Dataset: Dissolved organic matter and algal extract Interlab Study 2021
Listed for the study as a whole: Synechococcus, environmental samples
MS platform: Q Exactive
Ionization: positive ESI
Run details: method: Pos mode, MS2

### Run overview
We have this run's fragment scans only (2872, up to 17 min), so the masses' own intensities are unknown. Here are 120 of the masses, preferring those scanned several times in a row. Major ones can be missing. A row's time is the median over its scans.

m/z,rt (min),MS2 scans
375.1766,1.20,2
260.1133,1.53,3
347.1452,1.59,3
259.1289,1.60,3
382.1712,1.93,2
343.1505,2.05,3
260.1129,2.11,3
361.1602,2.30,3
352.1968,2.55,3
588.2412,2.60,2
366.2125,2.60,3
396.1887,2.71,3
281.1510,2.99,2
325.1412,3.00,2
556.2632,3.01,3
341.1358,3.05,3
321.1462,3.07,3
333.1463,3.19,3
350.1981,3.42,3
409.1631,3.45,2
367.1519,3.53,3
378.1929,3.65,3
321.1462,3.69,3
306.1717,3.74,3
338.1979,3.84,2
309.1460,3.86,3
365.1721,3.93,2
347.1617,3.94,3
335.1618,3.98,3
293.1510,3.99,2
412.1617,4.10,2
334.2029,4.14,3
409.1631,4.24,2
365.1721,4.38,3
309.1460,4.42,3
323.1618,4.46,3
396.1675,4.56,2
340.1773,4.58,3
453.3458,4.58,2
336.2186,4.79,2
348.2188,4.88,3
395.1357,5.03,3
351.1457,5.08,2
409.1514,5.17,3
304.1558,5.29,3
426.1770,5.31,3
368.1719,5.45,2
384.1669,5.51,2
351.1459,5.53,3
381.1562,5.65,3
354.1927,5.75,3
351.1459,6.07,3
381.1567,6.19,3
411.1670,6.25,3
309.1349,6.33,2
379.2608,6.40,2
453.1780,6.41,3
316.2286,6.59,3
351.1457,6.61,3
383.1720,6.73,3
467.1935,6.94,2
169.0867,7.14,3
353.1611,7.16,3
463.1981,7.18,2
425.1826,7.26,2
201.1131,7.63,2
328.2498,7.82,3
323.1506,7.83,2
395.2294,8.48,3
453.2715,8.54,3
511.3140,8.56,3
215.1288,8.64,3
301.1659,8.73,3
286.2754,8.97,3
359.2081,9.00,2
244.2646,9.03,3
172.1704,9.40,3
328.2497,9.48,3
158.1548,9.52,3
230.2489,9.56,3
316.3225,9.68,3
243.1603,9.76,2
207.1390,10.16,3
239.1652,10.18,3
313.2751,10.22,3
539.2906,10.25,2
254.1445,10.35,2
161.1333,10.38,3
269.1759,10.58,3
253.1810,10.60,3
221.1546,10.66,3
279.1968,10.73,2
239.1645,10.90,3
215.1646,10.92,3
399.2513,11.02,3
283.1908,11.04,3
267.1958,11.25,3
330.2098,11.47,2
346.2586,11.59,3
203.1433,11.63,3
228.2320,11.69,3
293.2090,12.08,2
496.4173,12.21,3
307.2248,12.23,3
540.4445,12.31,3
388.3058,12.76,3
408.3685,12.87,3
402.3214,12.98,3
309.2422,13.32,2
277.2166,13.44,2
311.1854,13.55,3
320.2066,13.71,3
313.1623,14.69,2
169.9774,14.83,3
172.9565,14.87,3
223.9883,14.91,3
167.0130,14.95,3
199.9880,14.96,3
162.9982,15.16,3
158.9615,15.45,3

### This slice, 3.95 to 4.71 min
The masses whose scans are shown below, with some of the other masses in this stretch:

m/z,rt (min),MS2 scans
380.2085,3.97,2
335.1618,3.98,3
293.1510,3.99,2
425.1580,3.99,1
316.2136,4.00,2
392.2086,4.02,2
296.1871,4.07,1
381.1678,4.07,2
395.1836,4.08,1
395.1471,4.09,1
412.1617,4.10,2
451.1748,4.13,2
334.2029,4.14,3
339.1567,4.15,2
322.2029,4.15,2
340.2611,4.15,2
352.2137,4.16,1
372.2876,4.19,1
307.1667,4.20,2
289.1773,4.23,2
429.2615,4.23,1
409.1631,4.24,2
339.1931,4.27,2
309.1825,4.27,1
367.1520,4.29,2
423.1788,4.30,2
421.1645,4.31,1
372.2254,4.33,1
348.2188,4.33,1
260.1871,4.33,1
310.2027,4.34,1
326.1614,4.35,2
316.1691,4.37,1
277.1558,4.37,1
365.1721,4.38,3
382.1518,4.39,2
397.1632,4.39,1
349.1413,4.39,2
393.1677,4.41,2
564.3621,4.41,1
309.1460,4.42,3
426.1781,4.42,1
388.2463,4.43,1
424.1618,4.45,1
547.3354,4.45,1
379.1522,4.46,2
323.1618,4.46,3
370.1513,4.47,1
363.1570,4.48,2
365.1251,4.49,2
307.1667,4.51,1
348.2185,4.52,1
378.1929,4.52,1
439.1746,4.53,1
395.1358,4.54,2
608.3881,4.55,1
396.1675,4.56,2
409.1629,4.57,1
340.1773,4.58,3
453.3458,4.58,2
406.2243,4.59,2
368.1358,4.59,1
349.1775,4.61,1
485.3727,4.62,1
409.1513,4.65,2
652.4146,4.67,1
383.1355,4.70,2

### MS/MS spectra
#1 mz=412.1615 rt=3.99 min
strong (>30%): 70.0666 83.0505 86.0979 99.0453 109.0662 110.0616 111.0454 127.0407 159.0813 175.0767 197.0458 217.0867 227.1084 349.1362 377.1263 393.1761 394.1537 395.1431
Best ion formula, uncertain: C19H26NO9+. A better scan would help confirm this.
Peaks: 83.0505: C5H7O+; 99.0453: C5H7O2+; 109.0662: C7H9O+; 111.0454: C6H7O2+; 127.0407: C6H7O3+; 159.0813: C11H11O+; 175.0767: C11H11O2+; 197.0458: C9H9O5+; 227.1084: C15H15O2+; 377.1263: C19H21O8+ (loss of H2O + NH3); 394.1537: C19H24NO8+ (loss of H2O)

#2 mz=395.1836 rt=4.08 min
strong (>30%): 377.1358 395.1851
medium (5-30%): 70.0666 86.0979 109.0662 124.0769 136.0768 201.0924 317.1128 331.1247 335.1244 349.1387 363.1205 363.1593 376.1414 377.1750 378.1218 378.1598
Mass differences fit NH3 to 378.1598, H2O to 377.1750, CH4O to 363.1593. Small ions: 136.0768 C8H10NO+, 124.0769 C7H10NO+, 109.0662 C7H9O+. Often a marker: 136.0768 (tyrosine immonium); isomers are possible. No confident formula. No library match.

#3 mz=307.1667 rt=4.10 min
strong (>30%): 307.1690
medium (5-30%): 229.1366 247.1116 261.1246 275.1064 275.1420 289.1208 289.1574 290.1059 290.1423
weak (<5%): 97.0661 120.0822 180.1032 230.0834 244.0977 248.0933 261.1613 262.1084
The ion is C16H23N2O4+.
Peaks: 97.0661: C6H9O+; 120.0822: C8H10N+; 180.1032: C10H14NO2+; 230.0834: C13H12NO3+; 248.0933: C13H14NO4+ (loss of C3H9N); 261.1613: C15H21N2O2+ (loss of CH2O2); 275.1420: C15H19N2O3+ (loss of CH4O); 289.1574: C16H21N2O3+ (loss of H2O); 290.1423: C16H20NO4+ (loss of NH3); 307.1690: C16H23N2O4+ (precursor)

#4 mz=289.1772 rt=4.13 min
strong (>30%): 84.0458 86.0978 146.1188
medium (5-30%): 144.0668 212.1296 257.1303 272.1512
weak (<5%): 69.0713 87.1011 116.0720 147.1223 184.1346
Ion C13H25N2O5+, likely [M+H]+ of C13H24N2O5; structure open. Likely class: Carboxylic acids and derivatives.
Peaks: 69.0713: C5H9+; 84.0458: C4H6NO+; 86.0978: C5H12N+; 144.0668: C6H10NO3+; 146.1188: C7H16NO2+; 212.1296: C11H18NO3+ (loss of C2H7NO2); 272.1512: C13H22NO5+ (loss of NH3)
Ranked candidates for C13H24N2O5 [M+H]+: COC(=O)C(N)CCC(=O)NC(CC(C)C)C(=O)OC (in silico): 0.13; other: 0.87

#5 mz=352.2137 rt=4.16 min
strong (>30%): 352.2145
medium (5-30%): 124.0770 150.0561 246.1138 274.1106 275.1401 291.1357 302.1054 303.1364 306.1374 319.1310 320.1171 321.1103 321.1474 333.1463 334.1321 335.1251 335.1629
Best ion formula, uncertain: C19H30NO5+. This ion alone may not settle the call.

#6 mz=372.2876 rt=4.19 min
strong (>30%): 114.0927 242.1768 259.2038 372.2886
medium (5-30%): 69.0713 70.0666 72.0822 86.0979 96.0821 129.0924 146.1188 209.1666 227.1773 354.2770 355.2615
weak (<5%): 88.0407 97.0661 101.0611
Ion C19H38N3O4+, likely [M+H]+ of C19H37N3O4; structure open.
Peaks: 69.0713: C5H9+; 70.0666: C4H8N+; 72.0822: C4H10N+; 86.0979: C5H12N+; 88.0407: C3H6NO2+; 96.0821: C6H10N+; 97.0661: C6H9O+; 101.0611: C5H9O2+; 114.0927: C6H12NO+; 129.0924: C7H13O2+; 146.1188: C7H16NO2+; 209.1666: C12H21N2O+; 227.1773: C12H23N2O2+; 242.1768: C13H24NO3+; 259.2038: C13H27N2O3+; 355.2615: C19H35N2O4+ (loss of NH3); 372.2886: C19H38N3O4+ (precursor)

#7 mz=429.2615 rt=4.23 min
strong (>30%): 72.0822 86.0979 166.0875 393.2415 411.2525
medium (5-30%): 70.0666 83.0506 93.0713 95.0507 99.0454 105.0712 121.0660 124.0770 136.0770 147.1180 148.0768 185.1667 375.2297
Mass differences fit H2O to 411.2525, 2 H2O to 393.2415. Small ions: 147.1180 C11H15+, 136.0770 C8H10NO+, 124.0770 C7H10NO+, 121.0660 C8H9O+, 105.0712 C8H9+, 99.0454 C5H7O2+. Often a marker: 136.0770 (tyrosine immonium); isomers are possible. No confident formula. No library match.

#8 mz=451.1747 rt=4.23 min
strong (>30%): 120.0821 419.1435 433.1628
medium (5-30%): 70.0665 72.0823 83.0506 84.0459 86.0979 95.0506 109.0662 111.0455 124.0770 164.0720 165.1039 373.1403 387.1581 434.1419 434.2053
Small ions: 165.1039 C9H13N2O+, 124.0770 C7H10NO+, 120.0821 C8H10N+, 111.0455 C6H7O2+, 109.0662 C7H9O+. Often a marker: 120.0821 (phenylalanine immonium); isomers are possible. No confident formula. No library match.

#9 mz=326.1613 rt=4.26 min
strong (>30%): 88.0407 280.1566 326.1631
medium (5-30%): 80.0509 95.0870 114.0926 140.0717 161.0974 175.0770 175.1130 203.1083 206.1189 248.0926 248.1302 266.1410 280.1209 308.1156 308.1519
Ion C16H24NO6+, likely [M+H]+ of C16H23NO6; structure open. Likely class: Carboxylic acids and derivatives.
Peaks: 80.0509: C5H6N+; 88.0407: C3H6NO2+; 95.0870: C7H11+; 114.0926: C6H12NO+; 140.0717: C7H10NO2+; 161.0974: C11H13O+; 175.0770: C11H11O2+; 175.1130: C12H15O+; 203.1083: C13H15O2+; 206.1189: C12H16NO2+; 248.1302: C14H18NO3+ (loss of C2H6O3); 266.1410: C14H20NO4+ (loss of C2H4O2); 280.1209: C14H18NO5+ (loss of C2H6O); 280.1566: C15H22NO4+ (loss of CH2O2); 308.1519: C16H22NO5+ (loss of H2O); 326.1631: C16H24NO6+ (precursor)

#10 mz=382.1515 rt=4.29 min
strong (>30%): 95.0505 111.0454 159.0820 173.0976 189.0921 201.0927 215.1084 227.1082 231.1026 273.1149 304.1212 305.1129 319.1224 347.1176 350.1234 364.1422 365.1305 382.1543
The ion is C18H24NO8+.
Peaks: 95.0505: C6H7O+; 111.0454: C6H7O2+; 159.0820: C11H11O+; 173.0976: C12H13O+; 189.0921: C12H13O2+; 201.0927: C13H13O2+; 215.1084: C14H15O2+; 227.1082: C15H15O2+; 273.1149: C16H17O4+; 304.1212: C16H18NO5+ (loss of C2H6O3); 305.1129: C12H19NO8+•; 364.1422: C18H22NO7+ (loss of H2O); 382.1543: C18H24NO8+ (precursor)

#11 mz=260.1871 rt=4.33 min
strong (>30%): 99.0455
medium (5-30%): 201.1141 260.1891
The ion is C13H26NO4+.
Peaks: 99.0455: C5H7O2+; 201.1141: C10H17O4+ (loss of C3H9N); 260.1891: C13H26NO4+ (precursor)
Ranked candidates for C13H26NO4 [M]+: [4-carboxy-3-(3-methylbutanoyloxy)butyl]-trimethylazanium, CC(C)CC(=O)OC(CC[N+](C)(C)C)CC(=O)O: 0.09; (4-carboxy-3-pentanoyloxybutyl)-trimethylazanium, CCCCC(=O)OC(CC[N+](C)(C)C)CC(=O)O: 0.05; other: 0.86

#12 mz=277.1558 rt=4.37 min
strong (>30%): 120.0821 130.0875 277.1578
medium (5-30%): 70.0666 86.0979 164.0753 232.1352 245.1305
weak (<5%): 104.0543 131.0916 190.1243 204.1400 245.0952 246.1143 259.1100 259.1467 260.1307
Ion C15H21N2O3+, likely [M+H]+ of C15H20N2O3; structure open. Likely class: Carboxylic acids and derivatives.
Peaks: 70.0666: C4H8N+; 86.0979: C5H12N+; 120.0821: C8H10N+; 130.0875: C6H12NO2+; 190.1243: C12H16NO+ (loss of C3H5NO2); 204.1400: C13H18NO+ (loss of C2H3NO2); 232.1352: C14H18NO2+ (loss of CH3NO); 245.1305: C14H17N2O2+ (loss of CH4O); 246.1143: C14H16NO3+ (loss of CH5N); 260.1307: C15H18NO3+ (loss of NH3); 277.1578: C15H21N2O3+ (precursor)

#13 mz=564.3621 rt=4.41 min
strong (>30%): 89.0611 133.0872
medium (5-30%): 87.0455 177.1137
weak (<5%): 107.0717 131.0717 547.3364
Putatively dodecaethylene glycol (C24H50O13, [M+NH4]+): C(COCCOCCOCCOCCOCCOCCOCCOCCO)OCCOCCOCCO. Compound class: Organic oxygen compounds / Organooxygen compounds.
Peaks: 87.0455: C4H7O2+; 89.0611: C4H9O2+; 131.0717: C6H11O3+; 177.1137: C8H17O4+; 547.3364: C24H51O13+ (loss of NH3)

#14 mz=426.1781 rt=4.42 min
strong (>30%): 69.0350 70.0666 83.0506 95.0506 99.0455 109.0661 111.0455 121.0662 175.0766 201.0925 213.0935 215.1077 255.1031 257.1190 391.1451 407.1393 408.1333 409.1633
Best ion formula, uncertain: C20H28NO9+.
Peaks: 69.0350: C4H5O+; 83.0506: C5H7O+; 95.0506: C6H7O+; 99.0455: C5H7O2+; 109.0661: C7H9O+; 111.0455: C6H7O2+; 121.0662: C8H9O+; 175.0766: C11H11O2+; 201.0925: C13H13O2+; 213.0935: C14H13O2+; 215.1077: C14H15O2+; 257.1190: C16H17O3+

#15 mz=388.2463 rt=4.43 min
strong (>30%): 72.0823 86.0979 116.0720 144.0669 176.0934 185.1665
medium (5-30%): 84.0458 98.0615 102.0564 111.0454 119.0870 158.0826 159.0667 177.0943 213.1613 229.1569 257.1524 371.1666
Ion C18H34N3O6+, likely [M+H]+ of C18H33N3O6; structure open. Likely class: Polypeptides.
Peaks: 72.0823: C4H10N+; 84.0458: C4H6NO+; 86.0979: C5H12N+; 98.0615: C5H8NO+; 102.0564: C4H8NO2+; 111.0454: C6H7O2+; 116.0720: C5H10NO2+; 119.0870: C9H11+; 144.0669: C6H10NO3+; 158.0826: C7H12NO3+; 159.0667: C7H11O4+; 176.0934: C7H14NO4+; 185.1665: C10H21N2O+; 213.1613: C11H21N2O2+; 229.1569: C11H21N2O3+; 257.1524: C12H21N2O4+

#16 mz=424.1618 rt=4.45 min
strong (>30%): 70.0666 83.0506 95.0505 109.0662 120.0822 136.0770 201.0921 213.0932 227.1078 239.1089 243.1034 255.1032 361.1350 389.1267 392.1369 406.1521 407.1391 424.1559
Best ion formula, uncertain: C20H26NO9+.
Peaks: 83.0506: C5H7O+; 95.0505: C6H7O+; 109.0662: C7H9O+; 201.0921: C13H13O2+; 213.0932: C14H13O2+; 227.1078: C15H15O2+; 239.1089: C16H15O2+; 243.1034: C15H15O3+; 255.1032: C16H15O3+; 389.1267: C20H21O8+ (loss of H2O + NH3); 392.1369: C19H22NO8+ (loss of CH4O); 406.1521: C20H24NO8+ (loss of H2O)

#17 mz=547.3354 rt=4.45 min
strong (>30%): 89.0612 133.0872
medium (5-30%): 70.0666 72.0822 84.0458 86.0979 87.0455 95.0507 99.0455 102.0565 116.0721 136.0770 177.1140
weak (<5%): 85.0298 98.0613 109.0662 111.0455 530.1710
Elutes with scan 13, and together they fit one molecule, C24H50O13, as [M+NH4]+ there and [M+H]+ here. Going by this scan only: Small ions: 136.0770 C8H10NO+, 116.0721 C5H10NO2+, 102.0565 C4H8NO2+. No confident formula. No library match.

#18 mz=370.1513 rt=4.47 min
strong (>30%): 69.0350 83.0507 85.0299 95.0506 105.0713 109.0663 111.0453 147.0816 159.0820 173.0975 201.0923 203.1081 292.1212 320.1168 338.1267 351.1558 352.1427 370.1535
The ion is C17H24NO8+.
Peaks: 69.0350: C4H5O+; 83.0507: C5H7O+; 85.0299: C4H5O2+; 95.0506: C6H7O+; 105.0713: C8H9+; 109.0663: C7H9O+; 111.0453: C6H7O2+; 147.0816: C10H11O+; 159.0820: C11H11O+; 173.0975: C12H13O+; 201.0923: C13H13O2+; 203.1081: C13H15O2+; 292.1212: C15H18NO5+ (loss of C2H6O3); 320.1168: C16H18NO6+; 338.1267: C16H20NO7+ (loss of CH4O); 352.1427: C17H22NO7+ (loss of H2O); 370.1535: C17H24NO8+ (precursor)

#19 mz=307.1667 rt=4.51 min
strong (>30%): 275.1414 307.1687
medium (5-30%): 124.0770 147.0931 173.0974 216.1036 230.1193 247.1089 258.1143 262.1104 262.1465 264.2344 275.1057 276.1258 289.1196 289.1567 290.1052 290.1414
The ion is C16H23N2O4+.
Peaks: 124.0770: C7H10NO+; 147.0931: C9H11N2+; 173.0974: C12H13O+; 216.1036: C13H14NO2+ (loss of C3H9NO2); 230.1193: C14H16NO2+ (loss of C2H7NO2); 258.1143: C15H16NO3+; 262.1104: C14H16NO4+ (loss of C2H7N); 262.1465: C15H20NO3+ (loss of CH3NO); 275.1414: C15H19N2O3+ (loss of CH4O); 276.1258: C15H18NO4+ (loss of CH5N); 289.1567: C16H21N2O3+ (loss of H2O); 290.1414: C16H20NO4+ (loss of NH3); 307.1687: C16H23N2O4+ (precursor)

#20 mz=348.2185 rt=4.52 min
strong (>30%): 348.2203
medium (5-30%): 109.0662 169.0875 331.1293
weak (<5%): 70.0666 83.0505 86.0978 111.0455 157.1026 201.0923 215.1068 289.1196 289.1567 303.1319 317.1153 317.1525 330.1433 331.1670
The ion is C20H30NO4+.
Peaks: 83.0505: C5H7O+; 109.0662: C7H9O+; 111.0455: C6H7O2+; 157.1026: C12H13+; 169.0875: C9H13O3+; 201.0923: C13H13O2+; 348.2203: C20H30NO4+ (precursor)

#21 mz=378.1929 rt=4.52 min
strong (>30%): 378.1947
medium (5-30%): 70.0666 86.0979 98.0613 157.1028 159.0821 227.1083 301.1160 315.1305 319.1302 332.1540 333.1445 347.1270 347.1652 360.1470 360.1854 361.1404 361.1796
The ion is C20H28NO6+.
Peaks: 157.1028: C12H13+; 159.0821: C11H11O+; 227.1083: C15H15O2+; 378.1947: C20H28NO6+ (precursor)

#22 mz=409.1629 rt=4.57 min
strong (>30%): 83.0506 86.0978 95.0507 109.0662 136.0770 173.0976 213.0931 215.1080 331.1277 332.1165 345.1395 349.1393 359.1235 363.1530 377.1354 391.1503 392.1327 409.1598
Best ion formula, uncertain: C19H25N2O8+. This ion alone may not settle the call.
Peaks: 83.0506: C5H7O+; 86.0978: C5H12N+; 95.0507: C6H7O+; 109.0662: C7H9O+; 136.0770: C8H10NO+; 173.0976: C12H13O+; 213.0931: C14H13O2+; 215.1080: C14H15O2+; 332.1165: C17H18NO6+ (loss of C2H7NO2); 409.1598: C19H25N2O8+ (precursor)

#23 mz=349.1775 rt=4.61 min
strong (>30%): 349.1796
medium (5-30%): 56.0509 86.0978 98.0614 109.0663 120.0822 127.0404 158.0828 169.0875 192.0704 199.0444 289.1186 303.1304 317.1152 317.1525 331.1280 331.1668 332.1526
Best ion formula, uncertain: C18H25N2O5+. This spectrum alone may not be enough to confirm it.
Peaks: 56.0509: C3H6N+; 86.0978: C5H12N+; 98.0614: C5H8NO+; 109.0663: C7H9O+; 120.0822: C8H10N+; 127.0404: C6H7O3+; 158.0828: C7H12NO3+; 169.0875: C9H13O3+; 317.1525: C17H21N2O4+ (loss of CH4O); 332.1526: C18H22NO5+ (loss of NH3); 349.1796: C18H25N2O5+ (precursor)

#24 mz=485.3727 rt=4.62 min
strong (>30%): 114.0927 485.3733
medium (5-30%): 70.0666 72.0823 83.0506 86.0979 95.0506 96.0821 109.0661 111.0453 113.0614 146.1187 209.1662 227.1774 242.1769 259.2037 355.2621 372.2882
Ion C25H49N4O5+, likely [M+H]+ of C25H48N4O5; structure open.
Peaks: 70.0666: C4H8N+; 72.0823: C4H10N+; 83.0506: C5H7O+; 86.0979: C5H12N+; 95.0506: C6H7O+; 96.0821: C6H10N+; 109.0661: C7H9O+; 111.0453: C6H7O2+; 113.0614: C6H9O2+; 114.0927: C6H12NO+; 146.1187: C7H16NO2+; 209.1662: C12H21N2O+; 227.1774: C12H23N2O2+; 242.1769: C13H24NO3+; 259.2037: C13H27N2O3+; 355.2621: C19H35N2O4+; 372.2882: C19H38N3O4+; 485.3733: C25H49N4O5+ (precursor)
Ranked candidates for C25H48N4O5 [M+H]+: COC(=O)CCCCCNC(=O)CCCCCNC(=O)CCCCCNC(=O)CCCCCN (in silico): 0.13; other: 0.87

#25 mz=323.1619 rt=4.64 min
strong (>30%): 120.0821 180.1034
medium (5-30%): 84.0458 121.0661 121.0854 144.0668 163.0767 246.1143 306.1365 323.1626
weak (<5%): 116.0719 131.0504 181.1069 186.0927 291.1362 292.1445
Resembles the [M+H]+ spectrum of 3-hydroxypentanoyl phenylalanine (CCC(O)CC(=O)NC(Cc1ccccc1)C(=O)O, m/z 266.1387); the precursor differs by +C2H3NO. That gives C16H22N2O5 ([M+H]+). Treat the relationship as a lead only.
Peaks: 116.0719: C5H10NO2+; 120.0821: C8H10N+; 121.0661: C8H9O+; 131.0504: C9H7O+; 144.0668: C6H10NO3+; 163.0767: C10H11O2+; 180.1034: C10H14NO2+; 291.1362: C15H19N2O4+ (loss of CH4O); 323.1626: C16H23N2O5+ (precursor)

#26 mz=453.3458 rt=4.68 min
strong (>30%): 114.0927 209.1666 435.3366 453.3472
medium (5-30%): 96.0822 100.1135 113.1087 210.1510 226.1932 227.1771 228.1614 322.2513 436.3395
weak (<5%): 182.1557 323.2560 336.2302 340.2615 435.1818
The ion is C24H45N4O4+. Likely class: Lactams.
Peaks: 96.0822: C6H10N+; 100.1135: C6H14N+; 113.1087: C6H13N2+; 114.0927: C6H12NO+; 182.1557: C11H20NO+; 209.1666: C12H21N2O+; 210.1510: C12H20NO2+; 226.1932: C12H24N3O+; 227.1771: C12H23N2O2+; 228.1614: C12H22NO3+; 322.2513: C18H32N3O2+; 336.2302: C18H30N3O3+; 340.2615: C18H34N3O3+; 435.3366: C24H43N4O3+ (loss of H2O); 453.3472: C24H45N4O4+ (precursor)

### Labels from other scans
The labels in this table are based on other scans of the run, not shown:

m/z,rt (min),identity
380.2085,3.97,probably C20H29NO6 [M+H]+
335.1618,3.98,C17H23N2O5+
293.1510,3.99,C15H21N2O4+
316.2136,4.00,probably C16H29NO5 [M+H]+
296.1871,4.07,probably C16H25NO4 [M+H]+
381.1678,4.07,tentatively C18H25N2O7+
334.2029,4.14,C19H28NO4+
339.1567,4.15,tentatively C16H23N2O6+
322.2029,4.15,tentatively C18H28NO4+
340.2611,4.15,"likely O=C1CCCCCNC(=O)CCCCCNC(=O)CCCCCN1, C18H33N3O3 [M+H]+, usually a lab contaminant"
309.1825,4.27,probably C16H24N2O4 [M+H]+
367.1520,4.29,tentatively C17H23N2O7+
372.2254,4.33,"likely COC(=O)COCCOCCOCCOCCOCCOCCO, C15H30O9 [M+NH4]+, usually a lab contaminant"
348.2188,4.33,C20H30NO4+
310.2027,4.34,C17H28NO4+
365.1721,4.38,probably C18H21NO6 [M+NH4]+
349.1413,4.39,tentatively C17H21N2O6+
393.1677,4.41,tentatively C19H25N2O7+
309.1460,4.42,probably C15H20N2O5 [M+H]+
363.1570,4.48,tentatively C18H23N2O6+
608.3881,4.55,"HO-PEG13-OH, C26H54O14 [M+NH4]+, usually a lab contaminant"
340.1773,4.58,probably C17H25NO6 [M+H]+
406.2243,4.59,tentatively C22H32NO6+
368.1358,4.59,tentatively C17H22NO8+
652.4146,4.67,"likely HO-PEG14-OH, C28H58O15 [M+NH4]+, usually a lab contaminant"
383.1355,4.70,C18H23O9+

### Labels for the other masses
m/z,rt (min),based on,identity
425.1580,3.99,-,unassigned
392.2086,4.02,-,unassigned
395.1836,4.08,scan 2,unassigned
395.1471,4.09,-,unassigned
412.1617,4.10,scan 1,tentatively C19H26NO9+
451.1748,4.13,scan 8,unassigned
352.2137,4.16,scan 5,tentatively C19H30NO5+
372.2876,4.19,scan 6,probably C19H37N3O4 [M+H]+
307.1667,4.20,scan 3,C16H23N2O4+
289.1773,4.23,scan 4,probably C13H24N2O5 [M+H]+
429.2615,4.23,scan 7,unassigned
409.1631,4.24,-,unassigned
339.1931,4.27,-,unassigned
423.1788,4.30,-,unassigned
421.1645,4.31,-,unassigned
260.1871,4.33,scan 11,C13H26NO4+
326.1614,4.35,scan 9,probably C16H23NO6 [M+H]+
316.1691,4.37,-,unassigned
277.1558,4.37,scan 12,probably C15H20N2O3 [M+H]+
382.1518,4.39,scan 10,C18H24NO8+
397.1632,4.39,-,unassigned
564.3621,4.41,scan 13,"putatively dodecaethylene glycol, C24H50O13 [M+NH4]+, usually a lab contaminant"
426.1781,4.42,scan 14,tentatively C20H28NO9+
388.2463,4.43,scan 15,probably C18H33N3O6 [M+H]+
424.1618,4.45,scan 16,tentatively C20H26NO9+
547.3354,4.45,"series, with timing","probably [M+H]+ of the molecule that gives 564.3621 (putatively dodecaethylene glycol), usually a lab contaminant"
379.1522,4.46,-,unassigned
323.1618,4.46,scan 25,probably C16H22N2O5 [M+H]+
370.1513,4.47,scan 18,C17H24NO8+
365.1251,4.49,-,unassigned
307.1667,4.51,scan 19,C16H23N2O4+
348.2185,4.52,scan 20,C20H30NO4+
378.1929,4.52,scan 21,C20H28NO6+
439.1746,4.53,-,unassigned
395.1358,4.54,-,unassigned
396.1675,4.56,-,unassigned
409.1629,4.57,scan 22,tentatively C19H25N2O8+
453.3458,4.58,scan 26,C24H45N4O4+
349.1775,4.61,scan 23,tentatively C18H25N2O5+
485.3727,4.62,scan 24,probably C25H48N4O5 [M+H]+
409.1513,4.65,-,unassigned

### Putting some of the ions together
- At 4.41 min, 2 masses probably come from one molecule, putatively dodecaethylene glycol (C24H50O13), usually a lab contaminant: 564.3621 [M+NH4]+ and 547.3354 [M+H]+.